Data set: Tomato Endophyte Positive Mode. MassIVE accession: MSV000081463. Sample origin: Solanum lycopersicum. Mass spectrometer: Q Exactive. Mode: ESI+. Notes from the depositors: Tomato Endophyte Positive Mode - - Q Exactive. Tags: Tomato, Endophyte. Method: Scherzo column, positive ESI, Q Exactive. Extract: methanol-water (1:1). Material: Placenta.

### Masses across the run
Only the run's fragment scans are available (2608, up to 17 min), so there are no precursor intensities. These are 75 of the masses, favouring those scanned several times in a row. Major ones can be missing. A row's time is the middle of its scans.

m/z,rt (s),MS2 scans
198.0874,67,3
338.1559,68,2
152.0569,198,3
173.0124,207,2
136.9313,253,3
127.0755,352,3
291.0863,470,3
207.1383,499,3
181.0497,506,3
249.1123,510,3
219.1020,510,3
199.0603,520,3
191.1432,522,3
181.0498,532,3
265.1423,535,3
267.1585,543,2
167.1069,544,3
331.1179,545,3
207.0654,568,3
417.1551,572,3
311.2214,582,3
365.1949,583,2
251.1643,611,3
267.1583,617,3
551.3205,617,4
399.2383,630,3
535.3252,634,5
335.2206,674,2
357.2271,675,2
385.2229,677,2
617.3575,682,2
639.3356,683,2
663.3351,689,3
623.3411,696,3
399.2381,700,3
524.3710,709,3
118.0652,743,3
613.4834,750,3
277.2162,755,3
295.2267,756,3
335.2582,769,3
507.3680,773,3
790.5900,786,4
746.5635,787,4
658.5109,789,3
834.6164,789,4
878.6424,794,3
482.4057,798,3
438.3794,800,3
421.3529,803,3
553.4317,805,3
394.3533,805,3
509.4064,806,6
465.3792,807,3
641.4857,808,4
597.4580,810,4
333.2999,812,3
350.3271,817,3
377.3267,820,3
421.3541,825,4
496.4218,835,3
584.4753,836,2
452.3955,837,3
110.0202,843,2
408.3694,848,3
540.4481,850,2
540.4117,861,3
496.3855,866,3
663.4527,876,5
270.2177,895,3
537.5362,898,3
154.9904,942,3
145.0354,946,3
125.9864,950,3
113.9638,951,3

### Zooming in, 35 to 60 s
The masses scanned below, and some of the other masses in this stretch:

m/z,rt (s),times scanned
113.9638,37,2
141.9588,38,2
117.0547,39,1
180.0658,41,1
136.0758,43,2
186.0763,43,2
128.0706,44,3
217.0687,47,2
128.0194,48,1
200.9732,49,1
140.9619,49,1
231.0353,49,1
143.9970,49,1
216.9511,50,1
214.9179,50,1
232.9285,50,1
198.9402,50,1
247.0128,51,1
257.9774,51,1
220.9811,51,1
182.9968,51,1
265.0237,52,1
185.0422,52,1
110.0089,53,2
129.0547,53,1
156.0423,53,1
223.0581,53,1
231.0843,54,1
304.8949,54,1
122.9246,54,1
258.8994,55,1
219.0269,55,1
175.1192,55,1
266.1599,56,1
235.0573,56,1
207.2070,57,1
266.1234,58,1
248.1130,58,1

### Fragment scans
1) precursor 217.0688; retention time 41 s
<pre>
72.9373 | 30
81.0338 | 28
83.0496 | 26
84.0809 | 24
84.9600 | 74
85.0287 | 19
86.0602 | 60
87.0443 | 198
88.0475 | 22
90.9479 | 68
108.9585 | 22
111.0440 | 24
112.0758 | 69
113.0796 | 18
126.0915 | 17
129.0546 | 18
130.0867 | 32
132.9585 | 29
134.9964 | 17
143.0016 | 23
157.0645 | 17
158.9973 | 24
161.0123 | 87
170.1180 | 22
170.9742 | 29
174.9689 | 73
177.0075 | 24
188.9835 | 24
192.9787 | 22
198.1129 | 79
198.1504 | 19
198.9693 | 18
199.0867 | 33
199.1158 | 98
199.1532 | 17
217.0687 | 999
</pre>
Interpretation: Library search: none. Formula: undetermined. Fragments with one fitting formula: 112.0758 C6H10NO+, 111.0440 C6H7O2+, 87.0443 C4H7O2+, 86.0602 C4H8NO+, 81.0338 C5H5O+.

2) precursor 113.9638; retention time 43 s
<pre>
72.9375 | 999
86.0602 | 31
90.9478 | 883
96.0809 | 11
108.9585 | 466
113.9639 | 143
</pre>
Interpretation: Likely iron adduct ion: FeC2H4NO+. Confidence 0.97.

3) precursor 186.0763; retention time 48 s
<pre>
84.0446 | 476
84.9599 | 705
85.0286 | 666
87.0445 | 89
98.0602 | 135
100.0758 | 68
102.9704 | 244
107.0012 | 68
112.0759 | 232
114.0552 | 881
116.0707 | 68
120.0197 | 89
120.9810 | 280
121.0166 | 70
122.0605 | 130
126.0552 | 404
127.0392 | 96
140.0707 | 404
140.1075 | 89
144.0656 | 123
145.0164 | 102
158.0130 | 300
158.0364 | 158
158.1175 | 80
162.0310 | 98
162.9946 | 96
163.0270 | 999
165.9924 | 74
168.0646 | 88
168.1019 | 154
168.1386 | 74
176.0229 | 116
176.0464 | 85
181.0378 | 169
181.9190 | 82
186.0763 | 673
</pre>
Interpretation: The ion is C8H12NO4+. Confidence 0.97.
Peak formulas, by exact mass: m/z 84.0446 C4H6NO+; m/z 85.0286 C4H5O2+; m/z 87.0445 C4H7O2+; m/z 98.0602 C5H8NO+; m/z 100.0758 C5H10NO+; m/z 112.0759 C6H10NO+; m/z 114.0552 C5H8NO2+; m/z 116.0707 C5H10NO2+; m/z 122.0605 C7H8NO+; m/z 126.0552 C6H8NO2+; m/z 127.0392 C6H7O3+; m/z 140.0707 C7H10NO2+; m/z 144.0656 C6H10NO3+; m/z 186.0763 C8H12NO4+ precursor

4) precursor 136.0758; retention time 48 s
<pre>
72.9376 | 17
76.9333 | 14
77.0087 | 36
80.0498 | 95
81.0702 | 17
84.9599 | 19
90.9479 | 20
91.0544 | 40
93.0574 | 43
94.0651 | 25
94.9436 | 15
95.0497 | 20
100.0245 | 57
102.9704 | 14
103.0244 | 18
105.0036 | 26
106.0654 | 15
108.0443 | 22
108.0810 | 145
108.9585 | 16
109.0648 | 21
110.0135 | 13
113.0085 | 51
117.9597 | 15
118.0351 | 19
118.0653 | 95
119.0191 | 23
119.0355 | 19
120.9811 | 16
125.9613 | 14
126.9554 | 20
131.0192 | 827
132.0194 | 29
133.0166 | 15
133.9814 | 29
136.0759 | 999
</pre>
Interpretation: The ion is C8H10NO+.

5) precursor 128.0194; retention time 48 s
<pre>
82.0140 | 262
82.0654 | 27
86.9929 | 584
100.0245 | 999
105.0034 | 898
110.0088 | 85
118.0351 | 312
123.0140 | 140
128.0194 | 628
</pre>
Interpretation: Likely magnesium adduct ion: MgC3H6NO3+. Confidence 0.73.

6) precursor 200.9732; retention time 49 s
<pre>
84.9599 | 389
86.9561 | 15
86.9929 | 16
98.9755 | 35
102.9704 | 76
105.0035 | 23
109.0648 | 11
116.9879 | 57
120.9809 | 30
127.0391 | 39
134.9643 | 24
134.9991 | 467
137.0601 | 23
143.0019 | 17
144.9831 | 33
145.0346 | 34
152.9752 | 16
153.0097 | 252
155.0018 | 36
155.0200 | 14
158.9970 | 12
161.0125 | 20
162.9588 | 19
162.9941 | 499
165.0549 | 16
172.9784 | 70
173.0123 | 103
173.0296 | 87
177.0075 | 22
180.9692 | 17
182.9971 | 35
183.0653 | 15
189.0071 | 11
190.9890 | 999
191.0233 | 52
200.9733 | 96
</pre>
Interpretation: Likely calcium adduct ion: CaC8H3NO3+. Confidence 0.93.

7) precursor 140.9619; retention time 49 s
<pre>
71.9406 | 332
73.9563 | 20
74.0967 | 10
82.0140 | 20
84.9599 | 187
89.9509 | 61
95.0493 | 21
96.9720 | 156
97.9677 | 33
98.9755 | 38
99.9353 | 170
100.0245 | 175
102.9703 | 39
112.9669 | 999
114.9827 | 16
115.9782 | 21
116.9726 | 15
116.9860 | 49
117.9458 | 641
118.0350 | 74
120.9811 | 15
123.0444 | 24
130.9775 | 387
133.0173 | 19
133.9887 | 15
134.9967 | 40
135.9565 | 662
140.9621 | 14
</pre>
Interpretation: Likely inorganic or metal-containing ion. Confidence 0.80.

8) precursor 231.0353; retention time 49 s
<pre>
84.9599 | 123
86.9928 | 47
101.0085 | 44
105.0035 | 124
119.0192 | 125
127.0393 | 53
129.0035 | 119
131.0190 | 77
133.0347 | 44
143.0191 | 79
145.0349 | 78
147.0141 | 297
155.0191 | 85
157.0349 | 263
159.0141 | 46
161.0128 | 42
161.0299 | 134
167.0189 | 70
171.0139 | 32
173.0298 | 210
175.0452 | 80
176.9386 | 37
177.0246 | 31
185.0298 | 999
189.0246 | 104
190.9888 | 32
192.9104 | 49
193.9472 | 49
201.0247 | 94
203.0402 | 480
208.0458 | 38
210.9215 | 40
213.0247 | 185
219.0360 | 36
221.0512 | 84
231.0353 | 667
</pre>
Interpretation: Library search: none. Formula: undetermined. Neutral losses: H2O to 213.0247, CO to 203.0402, CH2O2 to 185.0298, C2H2O3 to 157.0349.

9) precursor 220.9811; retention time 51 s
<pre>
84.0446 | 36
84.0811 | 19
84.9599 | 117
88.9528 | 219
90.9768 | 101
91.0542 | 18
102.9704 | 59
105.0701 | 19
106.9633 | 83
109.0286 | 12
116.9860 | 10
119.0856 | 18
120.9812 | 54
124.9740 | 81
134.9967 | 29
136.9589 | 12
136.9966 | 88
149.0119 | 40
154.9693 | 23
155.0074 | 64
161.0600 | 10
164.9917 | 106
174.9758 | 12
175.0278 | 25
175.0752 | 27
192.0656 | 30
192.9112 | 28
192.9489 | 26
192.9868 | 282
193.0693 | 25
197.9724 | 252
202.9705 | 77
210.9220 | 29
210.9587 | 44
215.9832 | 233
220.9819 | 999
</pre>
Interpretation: Likely inorganic or metal-containing ion. Confidence 0.65.

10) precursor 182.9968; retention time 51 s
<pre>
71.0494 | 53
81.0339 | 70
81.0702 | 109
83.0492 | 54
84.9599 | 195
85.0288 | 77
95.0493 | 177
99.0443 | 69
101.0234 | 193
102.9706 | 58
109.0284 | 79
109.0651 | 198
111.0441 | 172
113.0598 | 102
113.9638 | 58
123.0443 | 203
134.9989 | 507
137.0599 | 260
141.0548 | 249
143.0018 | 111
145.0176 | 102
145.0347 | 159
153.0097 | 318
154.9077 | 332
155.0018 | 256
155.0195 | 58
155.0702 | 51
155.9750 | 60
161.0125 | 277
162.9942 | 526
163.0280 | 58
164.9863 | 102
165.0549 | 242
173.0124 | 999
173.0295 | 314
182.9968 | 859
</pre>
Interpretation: Likely calcium adduct ion: CaC6H7O4+. A better scan would help confirm this. Confidence 0.83.

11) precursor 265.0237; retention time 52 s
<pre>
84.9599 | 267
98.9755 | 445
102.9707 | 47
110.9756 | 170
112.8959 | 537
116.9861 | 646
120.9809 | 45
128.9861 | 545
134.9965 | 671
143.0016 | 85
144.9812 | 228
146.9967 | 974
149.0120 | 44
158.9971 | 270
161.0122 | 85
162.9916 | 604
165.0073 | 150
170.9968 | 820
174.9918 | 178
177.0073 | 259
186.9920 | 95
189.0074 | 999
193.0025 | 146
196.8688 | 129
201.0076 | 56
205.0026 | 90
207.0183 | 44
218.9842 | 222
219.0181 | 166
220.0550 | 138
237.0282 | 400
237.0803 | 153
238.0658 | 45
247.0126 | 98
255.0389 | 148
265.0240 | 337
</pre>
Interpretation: Likely calcium adduct ion: CaC7H13O8+. Confidence 0.97.

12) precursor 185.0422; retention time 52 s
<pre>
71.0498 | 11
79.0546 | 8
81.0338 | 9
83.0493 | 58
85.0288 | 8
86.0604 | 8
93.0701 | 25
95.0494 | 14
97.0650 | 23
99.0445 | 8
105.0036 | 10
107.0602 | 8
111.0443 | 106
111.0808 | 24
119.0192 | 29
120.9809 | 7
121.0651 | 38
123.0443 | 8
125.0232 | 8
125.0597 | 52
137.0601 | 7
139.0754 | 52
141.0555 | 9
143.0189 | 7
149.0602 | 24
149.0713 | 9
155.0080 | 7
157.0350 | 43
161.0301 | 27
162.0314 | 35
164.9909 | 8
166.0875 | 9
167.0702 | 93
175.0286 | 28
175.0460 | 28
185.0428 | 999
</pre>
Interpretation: Tentative composition C6H10NaO5+. A better scan would help confirm this.

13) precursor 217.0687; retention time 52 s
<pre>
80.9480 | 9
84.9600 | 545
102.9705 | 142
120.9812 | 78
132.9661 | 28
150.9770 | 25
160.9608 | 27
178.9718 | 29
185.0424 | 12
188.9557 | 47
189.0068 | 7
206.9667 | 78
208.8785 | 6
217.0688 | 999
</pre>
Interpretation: Likely inorganic or metal-containing ion. Confidence 0.80.

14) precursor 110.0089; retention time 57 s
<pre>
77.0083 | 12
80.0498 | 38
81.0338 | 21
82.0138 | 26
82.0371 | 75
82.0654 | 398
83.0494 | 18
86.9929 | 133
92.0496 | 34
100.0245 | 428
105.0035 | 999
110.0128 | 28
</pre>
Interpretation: Likely magnesium adduct ion: MgC3H4NO2+. Confidence 0.96.

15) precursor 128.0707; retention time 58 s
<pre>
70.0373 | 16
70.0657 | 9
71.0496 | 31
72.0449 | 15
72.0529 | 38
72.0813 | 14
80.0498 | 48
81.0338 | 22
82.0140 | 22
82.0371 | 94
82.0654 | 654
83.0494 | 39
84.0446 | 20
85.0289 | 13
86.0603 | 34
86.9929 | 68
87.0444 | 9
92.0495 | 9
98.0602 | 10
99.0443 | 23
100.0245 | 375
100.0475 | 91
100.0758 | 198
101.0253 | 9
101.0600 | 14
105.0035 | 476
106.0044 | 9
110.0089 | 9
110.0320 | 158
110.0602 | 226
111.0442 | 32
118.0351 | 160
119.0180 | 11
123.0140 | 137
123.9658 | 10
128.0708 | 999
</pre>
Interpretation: The ion is C6H10NO2+.

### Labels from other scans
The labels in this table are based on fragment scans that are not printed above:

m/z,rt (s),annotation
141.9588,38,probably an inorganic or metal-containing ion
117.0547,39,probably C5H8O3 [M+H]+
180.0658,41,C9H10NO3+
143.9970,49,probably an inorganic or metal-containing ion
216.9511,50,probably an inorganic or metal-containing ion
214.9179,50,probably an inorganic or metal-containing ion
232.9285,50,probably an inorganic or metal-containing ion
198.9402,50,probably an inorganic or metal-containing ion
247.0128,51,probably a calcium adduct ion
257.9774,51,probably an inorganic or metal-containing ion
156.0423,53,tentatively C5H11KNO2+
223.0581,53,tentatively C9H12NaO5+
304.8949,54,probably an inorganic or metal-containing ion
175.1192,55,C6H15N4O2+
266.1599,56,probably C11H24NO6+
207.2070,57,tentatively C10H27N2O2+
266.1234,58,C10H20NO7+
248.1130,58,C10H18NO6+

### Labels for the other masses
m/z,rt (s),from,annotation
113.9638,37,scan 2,probably an iron adduct ion
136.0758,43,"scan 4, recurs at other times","probably C8H10NO+ (perhaps background, or a peak's tail)"
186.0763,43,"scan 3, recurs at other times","C8H12NO4+ (perhaps background, or a peak's tail)"
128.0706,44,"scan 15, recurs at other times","probably C6H10NO2+ (perhaps background, or a peak's tail)"
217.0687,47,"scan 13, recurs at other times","probably an inorganic or metal-containing ion (perhaps background, or a peak's tail)"
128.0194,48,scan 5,probably a magnesium adduct ion
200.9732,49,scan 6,probably a calcium adduct ion
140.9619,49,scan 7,probably an inorganic or metal-containing ion
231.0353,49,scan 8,unknown
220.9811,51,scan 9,probably an inorganic or metal-containing ion
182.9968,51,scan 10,probably a calcium adduct ion
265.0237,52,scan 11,probably a calcium adduct ion
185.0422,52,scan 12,tentatively C6H10NaO5+
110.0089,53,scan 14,probably a magnesium adduct ion
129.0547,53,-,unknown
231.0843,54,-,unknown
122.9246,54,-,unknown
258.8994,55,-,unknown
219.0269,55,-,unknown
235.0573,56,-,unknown